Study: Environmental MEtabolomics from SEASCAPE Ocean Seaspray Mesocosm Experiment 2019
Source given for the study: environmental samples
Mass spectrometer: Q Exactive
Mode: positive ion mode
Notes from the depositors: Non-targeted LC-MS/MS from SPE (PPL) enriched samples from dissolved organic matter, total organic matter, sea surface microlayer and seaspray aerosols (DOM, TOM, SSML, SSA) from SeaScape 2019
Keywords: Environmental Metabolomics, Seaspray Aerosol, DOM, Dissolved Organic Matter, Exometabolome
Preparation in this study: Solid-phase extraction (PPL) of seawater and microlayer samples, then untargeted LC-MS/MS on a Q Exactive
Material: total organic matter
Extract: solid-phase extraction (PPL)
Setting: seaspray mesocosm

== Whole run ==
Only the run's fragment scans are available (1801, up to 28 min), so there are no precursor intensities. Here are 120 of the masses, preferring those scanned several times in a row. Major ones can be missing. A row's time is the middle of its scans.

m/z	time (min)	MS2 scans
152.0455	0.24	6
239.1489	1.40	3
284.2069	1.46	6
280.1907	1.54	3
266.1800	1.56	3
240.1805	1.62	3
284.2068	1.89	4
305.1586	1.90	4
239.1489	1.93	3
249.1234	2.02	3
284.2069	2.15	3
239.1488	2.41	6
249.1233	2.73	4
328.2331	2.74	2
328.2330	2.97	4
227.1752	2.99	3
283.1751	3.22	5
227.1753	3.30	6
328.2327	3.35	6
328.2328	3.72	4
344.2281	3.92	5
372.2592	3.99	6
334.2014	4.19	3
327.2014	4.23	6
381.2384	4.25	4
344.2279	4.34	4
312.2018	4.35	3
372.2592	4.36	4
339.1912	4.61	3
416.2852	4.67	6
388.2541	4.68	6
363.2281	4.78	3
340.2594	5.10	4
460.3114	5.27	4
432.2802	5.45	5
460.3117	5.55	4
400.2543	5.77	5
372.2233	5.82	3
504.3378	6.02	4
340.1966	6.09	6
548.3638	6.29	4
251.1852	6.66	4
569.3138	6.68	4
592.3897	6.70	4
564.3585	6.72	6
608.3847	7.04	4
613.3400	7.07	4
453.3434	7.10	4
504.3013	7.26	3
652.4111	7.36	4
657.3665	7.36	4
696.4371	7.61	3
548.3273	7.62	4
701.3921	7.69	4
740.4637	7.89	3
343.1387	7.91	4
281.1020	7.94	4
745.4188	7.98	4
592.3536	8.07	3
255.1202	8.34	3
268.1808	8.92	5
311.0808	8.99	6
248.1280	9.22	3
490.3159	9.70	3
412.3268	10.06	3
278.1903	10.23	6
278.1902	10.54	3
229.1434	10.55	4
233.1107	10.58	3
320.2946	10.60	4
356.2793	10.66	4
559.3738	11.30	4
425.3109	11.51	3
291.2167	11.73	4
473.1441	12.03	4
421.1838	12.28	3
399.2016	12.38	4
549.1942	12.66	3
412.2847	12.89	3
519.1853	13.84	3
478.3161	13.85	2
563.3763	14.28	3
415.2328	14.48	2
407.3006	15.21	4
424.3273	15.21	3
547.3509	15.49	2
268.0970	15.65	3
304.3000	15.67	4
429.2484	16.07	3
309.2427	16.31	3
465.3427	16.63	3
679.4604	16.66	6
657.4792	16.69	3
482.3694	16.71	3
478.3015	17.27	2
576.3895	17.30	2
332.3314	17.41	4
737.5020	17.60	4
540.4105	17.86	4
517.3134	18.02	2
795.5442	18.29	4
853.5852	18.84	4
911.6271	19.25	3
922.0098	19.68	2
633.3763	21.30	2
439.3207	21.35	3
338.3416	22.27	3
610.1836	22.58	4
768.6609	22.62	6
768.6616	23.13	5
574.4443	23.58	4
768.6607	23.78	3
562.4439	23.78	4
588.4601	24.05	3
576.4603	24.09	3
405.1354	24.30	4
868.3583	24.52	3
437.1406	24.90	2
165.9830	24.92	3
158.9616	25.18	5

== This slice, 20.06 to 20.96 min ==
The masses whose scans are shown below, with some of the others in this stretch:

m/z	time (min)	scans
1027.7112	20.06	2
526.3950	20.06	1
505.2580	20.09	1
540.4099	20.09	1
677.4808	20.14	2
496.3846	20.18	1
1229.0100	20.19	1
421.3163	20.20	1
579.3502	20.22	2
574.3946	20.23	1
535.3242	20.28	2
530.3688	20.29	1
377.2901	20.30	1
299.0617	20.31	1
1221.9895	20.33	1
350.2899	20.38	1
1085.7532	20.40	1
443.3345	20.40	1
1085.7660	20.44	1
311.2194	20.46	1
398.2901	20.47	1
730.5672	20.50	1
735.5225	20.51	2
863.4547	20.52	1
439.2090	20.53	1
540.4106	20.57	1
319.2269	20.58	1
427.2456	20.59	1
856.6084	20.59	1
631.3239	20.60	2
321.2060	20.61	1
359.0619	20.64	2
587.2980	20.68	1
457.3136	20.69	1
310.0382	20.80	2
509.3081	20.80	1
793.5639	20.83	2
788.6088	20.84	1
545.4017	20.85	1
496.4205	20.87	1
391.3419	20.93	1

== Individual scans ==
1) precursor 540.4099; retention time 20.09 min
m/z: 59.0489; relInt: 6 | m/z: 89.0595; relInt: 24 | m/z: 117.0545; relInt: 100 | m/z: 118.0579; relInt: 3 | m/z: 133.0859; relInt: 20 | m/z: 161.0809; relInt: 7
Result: [M+NH4]+ of C27H54O9; probably CCCCCCCCCCCCOCCOCCOCCOCCOCCOCCOCC(=O)OC or a near isomer. Confidence 0.76. Class: Carboxylic acids and derivatives.
Peak assignments:
  59.0489 C3H7O+
  89.0595 C4H9O2+
  117.0545 C5H9O3+
  133.0859 C6H13O3+
  161.0809 C7H13O4+

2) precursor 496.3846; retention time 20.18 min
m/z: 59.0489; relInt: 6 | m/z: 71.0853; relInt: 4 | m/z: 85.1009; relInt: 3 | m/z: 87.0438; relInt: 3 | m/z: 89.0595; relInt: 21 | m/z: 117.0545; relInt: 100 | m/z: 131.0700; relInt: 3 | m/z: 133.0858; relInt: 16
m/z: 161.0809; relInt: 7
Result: [M+NH4]+ of C25H50O8; probably CCCCCCCCCCCCOCCOCCOCCOCCOCCOCC(=O)OC or a near isomer. Confidence 0.73.
Peak assignments:
  59.0489 C3H7O+
  71.0853 C5H11+
  89.0595 C4H9O2+
  117.0545 C5H9O3+
  133.0858 C6H13O3+
  161.0809 C7H13O4+

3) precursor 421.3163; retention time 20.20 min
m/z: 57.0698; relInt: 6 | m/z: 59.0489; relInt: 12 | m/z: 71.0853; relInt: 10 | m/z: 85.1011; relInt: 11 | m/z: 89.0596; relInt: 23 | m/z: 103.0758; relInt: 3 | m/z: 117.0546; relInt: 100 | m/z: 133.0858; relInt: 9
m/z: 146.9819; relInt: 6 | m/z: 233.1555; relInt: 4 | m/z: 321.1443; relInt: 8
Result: C22H45O7+; most likely C22H44O7 as [M+H]+. No structure assigned. Confidence 0.86.
Peak assignments:
  57.0698 C4H9+
  59.0489 C3H7O+
  71.0853 C5H11+
  85.1011 C6H13+
  89.0596 C4H9O2+
  117.0546 C5H9O3+
  133.0858 C6H13O3+
Ranked candidates for C22H44O7 [M+H]+:
  CCCCCCCCCCCOCCOCCOCCOCCOCC(=O)OC (in silico) (10%)
  not listed (90%)

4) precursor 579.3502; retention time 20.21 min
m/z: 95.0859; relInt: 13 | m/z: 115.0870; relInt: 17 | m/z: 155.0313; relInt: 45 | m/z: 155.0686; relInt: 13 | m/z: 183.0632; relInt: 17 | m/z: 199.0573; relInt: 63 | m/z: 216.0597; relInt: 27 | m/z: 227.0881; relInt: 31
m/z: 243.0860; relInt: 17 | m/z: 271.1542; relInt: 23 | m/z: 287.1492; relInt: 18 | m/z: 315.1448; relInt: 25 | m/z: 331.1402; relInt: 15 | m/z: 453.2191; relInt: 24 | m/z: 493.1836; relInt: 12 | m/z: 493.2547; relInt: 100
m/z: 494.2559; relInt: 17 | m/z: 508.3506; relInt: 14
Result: Ion formula C30H52NaO9+; adduct and structure open. Confidence 0.98. Class: Phenol ethers. Another ion of the same compound would help confirm this.
Peak assignments:
  95.0859 C7H11+
  155.0313 C5H8NaO4+
  155.0686 C6H12NaO3+
  183.0632 C7H12NaO4+
  199.0573 C7H12NaO5+
  227.0881 C9H16NaO5+
  243.0860 C11H15O6+
  271.1542 C14H23O5+
  287.1492 C14H23O6+
  315.1448 C15H23O7+

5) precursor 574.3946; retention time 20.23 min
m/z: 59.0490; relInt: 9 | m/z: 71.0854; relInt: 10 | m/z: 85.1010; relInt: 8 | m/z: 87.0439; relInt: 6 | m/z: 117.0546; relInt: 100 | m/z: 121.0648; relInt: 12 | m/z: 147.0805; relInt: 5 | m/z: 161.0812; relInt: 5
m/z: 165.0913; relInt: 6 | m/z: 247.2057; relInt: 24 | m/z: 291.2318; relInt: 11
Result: [M+NH4]+ of C30H52O9; a weak lead is CCCCCCCCCc1ccc(OCCOCCOCCOCCOCCOCCOCC(=O)OC)cc1 or something close to it. Confidence 0.53.
Peak assignments:
  59.0490 C3H7O+
  71.0854 C5H11+
  85.1010 C6H13+
  87.0439 C4H7O2+
  117.0546 C5H9O3+
  121.0648 C8H9O+
  147.0805 C10H11O+
  161.0812 C7H13O4+
  165.0913 C10H13O2+
  247.2057 C17H27O+
  291.2318 C19H31O2+
Ranked candidates for C30H52O9 [M+NH4]+:
  CCCCCCCCCc1ccc(OCCOCCOCCOCCOCCOCCOCC(=O)OC)cc1 (41%)
  CCCCCCCCCc1ccc(OCCOCCOCCOCCOCCOCCOCCC(=O)O)cc1 (19%)
  not listed (40%)

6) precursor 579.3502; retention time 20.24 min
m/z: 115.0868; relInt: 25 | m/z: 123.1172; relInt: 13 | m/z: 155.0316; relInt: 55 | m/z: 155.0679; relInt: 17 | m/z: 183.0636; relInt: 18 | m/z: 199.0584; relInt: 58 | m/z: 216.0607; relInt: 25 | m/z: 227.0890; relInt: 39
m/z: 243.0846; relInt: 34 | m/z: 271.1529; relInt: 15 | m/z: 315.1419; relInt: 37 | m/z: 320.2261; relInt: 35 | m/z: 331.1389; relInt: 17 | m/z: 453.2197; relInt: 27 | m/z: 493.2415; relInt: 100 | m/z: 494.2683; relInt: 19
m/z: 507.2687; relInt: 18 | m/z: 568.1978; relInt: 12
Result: Appears at about the same time as scan 5, and the two masses fit one molecule, C30H52O9, as [M+NH4]+ there and [M+Na]+ here. [M+Na]+ of C30H52O9; a weak lead is CCCCCCCCCc1ccc(OCCOCCOCCOCCOCCOCCOCC(=O)OC)cc1 or something close to it. Another ion of the same compound would help confirm this. Confidence 0.52.
Peak assignments:
  123.1172 C9H15+
  155.0316 C5H8NaO4+
  155.0679 C6H12NaO3+
  183.0636 C7H12NaO4+
  199.0584 C7H12NaO5+
  227.0890 C9H16NaO5+
  243.0846 C9H16NaO6+
  271.1529 C14H23O5+
  315.1419 C13H24NaO7+
  331.1389 C15H23O8+
  493.2415 C24H38NaO9+ (loss of C6H14)

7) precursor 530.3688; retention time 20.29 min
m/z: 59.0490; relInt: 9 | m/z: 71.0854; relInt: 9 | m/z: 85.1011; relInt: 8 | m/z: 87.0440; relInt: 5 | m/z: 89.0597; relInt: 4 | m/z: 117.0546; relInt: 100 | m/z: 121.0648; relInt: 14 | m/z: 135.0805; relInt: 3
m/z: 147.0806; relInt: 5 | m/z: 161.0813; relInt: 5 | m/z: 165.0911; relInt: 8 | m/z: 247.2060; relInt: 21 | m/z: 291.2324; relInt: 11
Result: [M+NH4]+ of C28H48O8; a weak lead is CCCCCCCCCc1ccc(OCCOCCOCCOCCOCCOCC(=O)OC)cc1 or something close to it. Confidence 0.51.
Peak assignments:
  59.0490 C3H7O+
  71.0854 C5H11+
  85.1011 C6H13+
  87.0440 C4H7O2+
  117.0546 C5H9O3+
  121.0648 C8H9O+
  147.0806 C10H11O+
  161.0813 C7H13O4+
  165.0911 C10H13O2+
  247.2060 C17H27O+
  291.2324 C19H31O2+
Ranked candidates for C28H48O8 [M+NH4]+:
  CCCCCCCCCc1ccc(OCCOCCOCCOCCOCCOCC(=O)OC)cc1 (27%)
  CCCCCCC(C)(C)c1ccc(OCCOCCOCCOCCOCCOCC(=O)OC)cc1 (in silico) (9%)
  not listed (64%)

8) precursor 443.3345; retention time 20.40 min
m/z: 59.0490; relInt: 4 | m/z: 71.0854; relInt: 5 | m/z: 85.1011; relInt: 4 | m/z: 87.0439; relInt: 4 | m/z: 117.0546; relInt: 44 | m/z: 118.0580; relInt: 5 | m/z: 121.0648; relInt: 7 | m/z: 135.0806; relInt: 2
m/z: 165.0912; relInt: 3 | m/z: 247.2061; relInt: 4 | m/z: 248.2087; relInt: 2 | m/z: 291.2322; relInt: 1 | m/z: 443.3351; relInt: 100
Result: Ion formula probably C23H48NaO6+. Another ion of the same compound would help confirm this. Confidence 0.60.
Peak assignments:
  59.0490 C3H7O+
  71.0854 C5H11+
  85.1011 C6H13+
  87.0439 C4H7O2+
  117.0546 C5H9O3+
  121.0648 C8H9O+
  135.0806 C9H11O+
  165.0912 C10H13O2+
  443.3351 C23H48NaO6+ precursor

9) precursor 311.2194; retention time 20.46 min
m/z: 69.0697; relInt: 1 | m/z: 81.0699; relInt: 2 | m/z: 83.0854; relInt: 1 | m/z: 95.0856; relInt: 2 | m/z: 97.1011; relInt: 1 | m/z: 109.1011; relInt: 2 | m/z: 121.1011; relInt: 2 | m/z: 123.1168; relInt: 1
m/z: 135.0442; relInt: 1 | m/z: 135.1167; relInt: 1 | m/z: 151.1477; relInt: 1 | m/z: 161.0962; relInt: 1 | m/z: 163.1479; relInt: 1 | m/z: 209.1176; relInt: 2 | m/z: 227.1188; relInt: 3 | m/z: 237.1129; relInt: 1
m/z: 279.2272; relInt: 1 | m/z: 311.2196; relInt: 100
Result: C16H32NaO4+; most likely C16H32O4 as [M+Na]+. No structure assigned. Confidence 0.86.
Peak assignments:
  69.0697 C5H9+
  81.0699 C6H9+
  83.0854 C6H11+
  95.0856 C7H11+
  97.1011 C7H13+
  109.1011 C8H13+
  121.1011 C9H13+
  123.1168 C9H15+
  135.1167 C10H15+
  151.1477 C11H19+
  163.1479 C12H19+
  311.2196 C16H32NaO4+ precursor

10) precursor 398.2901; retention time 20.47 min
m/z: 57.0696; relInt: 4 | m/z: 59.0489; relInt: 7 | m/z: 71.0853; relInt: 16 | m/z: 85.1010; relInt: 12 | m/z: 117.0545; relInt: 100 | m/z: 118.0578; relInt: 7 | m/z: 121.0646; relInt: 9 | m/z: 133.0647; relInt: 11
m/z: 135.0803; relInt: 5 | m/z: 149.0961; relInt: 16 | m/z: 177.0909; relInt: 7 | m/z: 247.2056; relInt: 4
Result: [M+NH4]+ of C22H36O5; a weak lead is methyl 2-[2-[2-(4-nonylphenoxy)ethoxy]ethoxy]acetate, CCCCCCCCCc1ccc(OCCOCCOCC(=O)OC)cc1 or something close to it. Confidence 0.50.
Peak assignments:
  57.0696 C4H9+
  59.0489 C3H7O+
  71.0853 C5H11+
  85.1010 C6H13+
  117.0545 C5H9O3+
  121.0646 C8H9O+
  133.0647 C9H9O+
  135.0803 C9H11O+
  149.0961 C10H13O+
  177.0909 C11H13O2+

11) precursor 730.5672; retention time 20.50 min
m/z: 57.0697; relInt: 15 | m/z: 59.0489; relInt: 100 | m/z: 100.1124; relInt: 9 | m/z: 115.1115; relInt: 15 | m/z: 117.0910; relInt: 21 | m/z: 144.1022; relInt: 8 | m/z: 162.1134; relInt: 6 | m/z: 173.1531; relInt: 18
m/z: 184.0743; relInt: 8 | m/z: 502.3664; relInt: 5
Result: C37H80NO12+; most likely C37H76O12 as [M+NH4]+. No structure assigned. Confidence 0.87.
Peak assignments:
  57.0697 C4H9+
  59.0489 C3H7O+
  115.1115 C7H15O+
  117.0910 C6H13O2+
  173.1531 C10H21O2+
Ranked candidates for C37H76O12 [M+NH4]+:
  CCCCOCC(C)OCC(C)OCC(C)OCC(C)OCC(C)OCC(C)OCC(C)OCC(C)OCC(C)OCC(C)OCC(C)O (35%)
  CCCCOC(C)COC(C)COC(C)COC(C)COC(C)COC(C)COC(C)COC(C)COC(C)COC(C)COC(C)CO (20%)
  CCCCOCCCOCCCOCCCOCCCOCCCOCCCOCCCOCCCOCCCOCCCOCCCO (3%)
  not listed (42%)

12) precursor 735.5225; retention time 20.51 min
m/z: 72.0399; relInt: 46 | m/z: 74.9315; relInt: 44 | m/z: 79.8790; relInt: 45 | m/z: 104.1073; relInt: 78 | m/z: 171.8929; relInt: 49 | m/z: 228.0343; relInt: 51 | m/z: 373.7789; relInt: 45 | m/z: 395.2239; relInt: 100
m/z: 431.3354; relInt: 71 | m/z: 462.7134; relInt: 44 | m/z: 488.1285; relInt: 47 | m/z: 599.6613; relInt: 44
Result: Appears at about the same time as scan 11, and together they fit one molecule, C37H76O12, as [M+NH4]+ there and [M+Na]+ here. That would make the ion C37H76NaO12+.

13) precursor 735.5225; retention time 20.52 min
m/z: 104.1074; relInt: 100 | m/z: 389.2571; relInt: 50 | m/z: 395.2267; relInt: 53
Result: Appears at about the same time as scan 11, and the two masses fit one molecule, C37H76O12, as [M+NH4]+ there and [M+Na]+ here. That would make the ion C37H76NaO12+.

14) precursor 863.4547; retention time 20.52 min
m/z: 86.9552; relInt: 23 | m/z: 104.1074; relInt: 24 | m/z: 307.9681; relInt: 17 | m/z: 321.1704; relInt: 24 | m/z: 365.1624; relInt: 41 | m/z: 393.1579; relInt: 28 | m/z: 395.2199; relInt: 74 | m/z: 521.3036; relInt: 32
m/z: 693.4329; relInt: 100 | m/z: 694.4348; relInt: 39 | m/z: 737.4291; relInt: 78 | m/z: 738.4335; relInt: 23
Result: Ion formula probably C47H68NaO13+. Another ion of the same compound would help confirm this.

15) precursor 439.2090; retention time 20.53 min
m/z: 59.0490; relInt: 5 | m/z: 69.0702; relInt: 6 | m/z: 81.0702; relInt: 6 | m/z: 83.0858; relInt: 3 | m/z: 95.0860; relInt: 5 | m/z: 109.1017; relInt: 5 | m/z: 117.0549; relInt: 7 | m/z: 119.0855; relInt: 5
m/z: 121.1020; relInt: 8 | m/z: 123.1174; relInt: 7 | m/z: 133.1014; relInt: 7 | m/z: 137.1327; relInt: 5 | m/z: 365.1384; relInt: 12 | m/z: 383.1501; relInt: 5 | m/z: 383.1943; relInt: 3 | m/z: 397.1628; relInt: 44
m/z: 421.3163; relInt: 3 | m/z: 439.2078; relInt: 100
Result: Ion formula probably C24H32NaO6+. Confidence 0.58.
Peak assignments:
  59.0490 C3H7O+
  69.0702 C5H9+
  81.0702 C6H9+
  83.0858 C6H11+
  95.0860 C7H11+
  109.1017 C8H13+
  117.0549 C5H9O3+
  119.0855 C9H11+
  121.1020 C9H13+
  123.1174 C9H15+
  133.1014 C10H13+
  137.1327 C10H17+
  397.1628 C21H26NaO6+ (loss of C3H6)
  439.2078 C24H32NaO6+ precursor

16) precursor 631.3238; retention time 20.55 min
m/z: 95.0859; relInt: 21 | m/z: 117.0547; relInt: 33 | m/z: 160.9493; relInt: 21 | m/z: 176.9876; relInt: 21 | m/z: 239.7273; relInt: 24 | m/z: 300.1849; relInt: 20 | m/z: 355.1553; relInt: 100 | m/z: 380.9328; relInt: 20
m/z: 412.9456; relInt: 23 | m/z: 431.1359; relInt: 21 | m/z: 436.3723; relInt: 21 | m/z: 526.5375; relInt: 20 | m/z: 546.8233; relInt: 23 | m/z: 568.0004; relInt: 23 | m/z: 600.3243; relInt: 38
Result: Ion formula probably C36H48NaO8+.

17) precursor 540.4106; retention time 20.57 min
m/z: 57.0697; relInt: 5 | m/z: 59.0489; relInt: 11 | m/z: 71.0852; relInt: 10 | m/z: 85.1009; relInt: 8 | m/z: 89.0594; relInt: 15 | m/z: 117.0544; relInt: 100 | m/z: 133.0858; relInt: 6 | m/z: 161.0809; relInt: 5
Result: [M+NH4]+ of C27H54O9; probably CCCCCCCCCCCCOCCOCCOCCOCCOCCOCCOCC(=O)OC or a near isomer. Confidence 0.75. Class: Carboxylic acids and derivatives.
Peak assignments:
  57.0697 C4H9+
  59.0489 C3H7O+
  71.0852 C5H11+
  85.1009 C6H13+
  89.0594 C4H9O2+
  117.0544 C5H9O3+
  133.0858 C6H13O3+
  161.0809 C7H13O4+

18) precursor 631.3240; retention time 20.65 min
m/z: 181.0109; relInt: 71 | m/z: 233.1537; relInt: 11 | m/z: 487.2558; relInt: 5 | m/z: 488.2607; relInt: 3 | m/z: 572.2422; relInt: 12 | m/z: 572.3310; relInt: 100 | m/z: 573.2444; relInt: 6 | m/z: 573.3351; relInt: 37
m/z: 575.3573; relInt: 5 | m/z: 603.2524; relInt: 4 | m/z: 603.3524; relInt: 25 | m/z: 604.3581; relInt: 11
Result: Ion formula probably C36H48NaO8+. A better scan would help confirm this.

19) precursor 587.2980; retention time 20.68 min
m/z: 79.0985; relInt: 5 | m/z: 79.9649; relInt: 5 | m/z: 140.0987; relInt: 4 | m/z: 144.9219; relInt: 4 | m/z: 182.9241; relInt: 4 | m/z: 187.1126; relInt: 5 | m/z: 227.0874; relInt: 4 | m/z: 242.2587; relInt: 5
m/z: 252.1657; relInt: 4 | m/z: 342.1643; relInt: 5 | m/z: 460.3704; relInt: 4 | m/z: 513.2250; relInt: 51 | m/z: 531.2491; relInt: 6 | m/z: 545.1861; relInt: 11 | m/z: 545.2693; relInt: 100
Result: Ion formula probably C34H44NaO7+. A better scan would help confirm this.

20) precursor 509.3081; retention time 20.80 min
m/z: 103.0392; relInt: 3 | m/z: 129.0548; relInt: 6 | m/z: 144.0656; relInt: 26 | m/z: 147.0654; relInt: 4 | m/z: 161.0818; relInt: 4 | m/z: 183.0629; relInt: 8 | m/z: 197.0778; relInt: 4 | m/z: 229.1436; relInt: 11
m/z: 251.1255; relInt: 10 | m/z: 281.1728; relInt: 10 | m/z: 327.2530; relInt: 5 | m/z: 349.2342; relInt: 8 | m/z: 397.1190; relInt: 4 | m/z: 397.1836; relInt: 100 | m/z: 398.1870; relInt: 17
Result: Fragments with one fitting formula: 144.0656 C6H10NO3+, 129.0548 C6H9O3+. No confident formula. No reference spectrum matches.

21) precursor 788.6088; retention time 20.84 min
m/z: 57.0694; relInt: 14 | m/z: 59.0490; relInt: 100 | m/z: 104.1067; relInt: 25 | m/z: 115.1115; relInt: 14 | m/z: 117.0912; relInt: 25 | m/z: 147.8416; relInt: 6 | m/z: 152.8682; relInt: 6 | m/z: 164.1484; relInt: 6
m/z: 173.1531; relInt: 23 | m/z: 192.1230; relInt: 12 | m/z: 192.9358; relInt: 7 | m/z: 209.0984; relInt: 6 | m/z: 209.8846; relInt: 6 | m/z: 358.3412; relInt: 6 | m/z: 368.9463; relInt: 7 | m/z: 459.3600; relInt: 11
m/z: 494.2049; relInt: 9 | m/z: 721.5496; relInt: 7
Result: Ion formula probably C40H86NO13+. Confidence 0.64.
Peak assignments:
  57.0694 C4H9+
  59.0490 C3H7O+
  115.1115 C7H15O+
  117.0912 C6H13O2+
  173.1531 C10H21O2+
  192.1230 C8H18NO4+

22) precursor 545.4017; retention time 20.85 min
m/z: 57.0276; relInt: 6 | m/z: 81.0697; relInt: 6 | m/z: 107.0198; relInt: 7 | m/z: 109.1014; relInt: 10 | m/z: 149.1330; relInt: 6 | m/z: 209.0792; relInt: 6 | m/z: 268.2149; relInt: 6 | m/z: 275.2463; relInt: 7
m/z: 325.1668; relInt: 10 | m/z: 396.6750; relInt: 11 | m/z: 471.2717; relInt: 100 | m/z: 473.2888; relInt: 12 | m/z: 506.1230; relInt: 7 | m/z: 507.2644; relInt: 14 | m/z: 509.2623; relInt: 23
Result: Ion formula probably C28H58NaO8+. Another ion of the same compound would help confirm this.

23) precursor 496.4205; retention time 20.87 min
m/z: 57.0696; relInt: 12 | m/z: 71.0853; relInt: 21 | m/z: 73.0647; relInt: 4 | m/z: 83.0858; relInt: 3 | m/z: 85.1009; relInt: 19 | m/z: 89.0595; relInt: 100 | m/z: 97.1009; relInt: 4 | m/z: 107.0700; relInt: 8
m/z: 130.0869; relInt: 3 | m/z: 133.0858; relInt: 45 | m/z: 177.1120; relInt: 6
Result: [M+NH4]+ of C26H54O7; a weak lead is 3,6,9,12,15,18-Hexaoxadotriacontan-1-ol, CCCCCCCCCCCCCCOCCOCCOCCOCCOCCOCCO or something close to it. Confidence 0.58. Class: Organooxygen compounds.
Peak assignments:
  57.0696 C4H9+
  71.0853 C5H11+
  73.0647 C4H9O+
  85.1009 C6H13+
  97.1009 C7H13+
  107.0700 C4H11O3+

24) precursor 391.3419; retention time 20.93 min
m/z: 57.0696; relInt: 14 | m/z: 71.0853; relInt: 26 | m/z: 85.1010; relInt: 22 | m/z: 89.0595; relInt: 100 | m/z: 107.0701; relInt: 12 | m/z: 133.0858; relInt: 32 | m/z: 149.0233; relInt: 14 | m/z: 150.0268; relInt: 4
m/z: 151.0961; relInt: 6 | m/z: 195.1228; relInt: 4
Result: [M+H]+ of C22H46O5; a weak lead is 2-[2-[2-(2-tetradecoxyethoxy)ethoxy]ethoxy]ethanol, CCCCCCCCCCCCCCOCCOCCOCCOCCO or something close to it. Confidence 0.65.
Peak assignments:
  57.0696 C4H9+
  71.0853 C5H11+
  85.1010 C6H13+
  107.0701 C4H11O3+
  151.0961 C6H15O4+
  195.1228 C8H19O5+

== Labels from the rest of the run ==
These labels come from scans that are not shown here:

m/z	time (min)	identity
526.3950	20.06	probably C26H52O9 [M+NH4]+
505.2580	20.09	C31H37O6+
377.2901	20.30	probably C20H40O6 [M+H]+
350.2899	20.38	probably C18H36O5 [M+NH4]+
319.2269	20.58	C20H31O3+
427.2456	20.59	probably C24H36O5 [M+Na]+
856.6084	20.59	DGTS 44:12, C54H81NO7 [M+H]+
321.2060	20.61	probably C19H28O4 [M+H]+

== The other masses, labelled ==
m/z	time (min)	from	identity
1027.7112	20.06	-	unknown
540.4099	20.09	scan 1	likely CCCCCCCCCCCCOCCOCCOCCOCCOCCOCCOCC(=O)OC or an isomer, C27H54O9 [M+NH4]+, usually a lab contaminant
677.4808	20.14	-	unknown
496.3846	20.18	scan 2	likely CCCCCCCCCCCCOCCOCCOCCOCCOCCOCC(=O)OC or an isomer, C25H50O8 [M+NH4]+, usually a lab contaminant
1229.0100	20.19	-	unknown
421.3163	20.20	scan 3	probably C22H44O7 [M+H]+
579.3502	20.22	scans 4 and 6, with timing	probably [M+Na]+ of the molecule that gives 574.3946 (C30H52O9), usually a lab contaminant
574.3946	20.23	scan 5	tentatively CCCCCCCCCc1ccc(OCCOCCOCCOCCOCCOCCOCC(=O)OC)cc1 or an isomer, C30H52O9 [M+NH4]+, usually a lab contaminant
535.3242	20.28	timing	probably [M+Na]+ of the molecule that gives 530.3688 (tentatively CCCCCCCCCc1ccc(OCCOCCOCCOCCOCCOCC(=O)OC)cc1 or an isomer), usually a lab contaminant
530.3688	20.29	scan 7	tentatively CCCCCCCCCc1ccc(OCCOCCOCCOCCOCCOCC(=O)OC)cc1 or an isomer, C28H48O8 [M+NH4]+, usually a lab contaminant
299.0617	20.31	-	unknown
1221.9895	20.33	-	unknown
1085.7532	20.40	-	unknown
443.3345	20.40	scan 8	tentatively C23H48NaO6+
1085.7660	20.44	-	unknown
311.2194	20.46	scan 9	probably C16H32O4 [M+Na]+
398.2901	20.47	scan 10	tentatively methyl 2-[2-[2-(4-nonylphenoxy)ethoxy]ethoxy]acetate or an isomer, C22H36O5 [M+NH4]+, usually a lab contaminant
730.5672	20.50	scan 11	probably C37H76O12 [M+NH4]+
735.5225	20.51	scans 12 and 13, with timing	probably [M+Na]+ of the molecule that gives 730.5672 (C37H76O12)
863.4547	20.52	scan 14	tentatively C47H68NaO13+
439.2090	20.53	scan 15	tentatively C24H32NaO6+
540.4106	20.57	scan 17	likely CCCCCCCCCCCCOCCOCCOCCOCCOCCOCCOCC(=O)OC or an isomer, C27H54O9 [M+NH4]+, usually a lab contaminant
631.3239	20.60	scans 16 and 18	tentatively C36H48NaO8+
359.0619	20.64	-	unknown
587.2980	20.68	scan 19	tentatively C34H44NaO7+
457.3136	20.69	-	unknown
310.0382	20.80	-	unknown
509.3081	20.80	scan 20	unknown
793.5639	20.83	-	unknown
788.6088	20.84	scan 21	tentatively C40H86NO13+
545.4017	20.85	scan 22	tentatively C28H58NaO8+
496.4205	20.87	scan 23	tentatively 3,6,9,12,15,18-Hexaoxadotriacontan-1-ol or an isomer, C26H54O7 [M+NH4]+, usually a lab contaminant
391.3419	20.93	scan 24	tentatively 2-[2-[2-(2-tetradecoxyethoxy)ethoxy]ethoxy]ethanol or an isomer, C22H46O5 [M+H]+, usually a lab contaminant

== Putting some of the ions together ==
- At 20.23 min, 2 masses probably come from one molecule, tentatively CCCCCCCCCc1ccc(OCCOCCOCCOCCOCCOCCOCC(=O)OC)cc1 or an isomer (C30H52O9), usually a lab contaminant: 574.3946 [M+NH4]+ and 579.3502 [M+Na]+.
- At 20.29 min, 2 masses probably come from one molecule, tentatively CCCCCCCCCc1ccc(OCCOCCOCCOCCOCCOCC(=O)OC)cc1 or an isomer (C28H48O8), usually a lab contaminant: 530.3688 [M+NH4]+ and 535.3242 [M+Na]+.
- At 20.50 min, 2 masses probably come from one molecule, C37H76O12: 730.5672 [M+NH4]+ and 735.5225 [M+Na]+.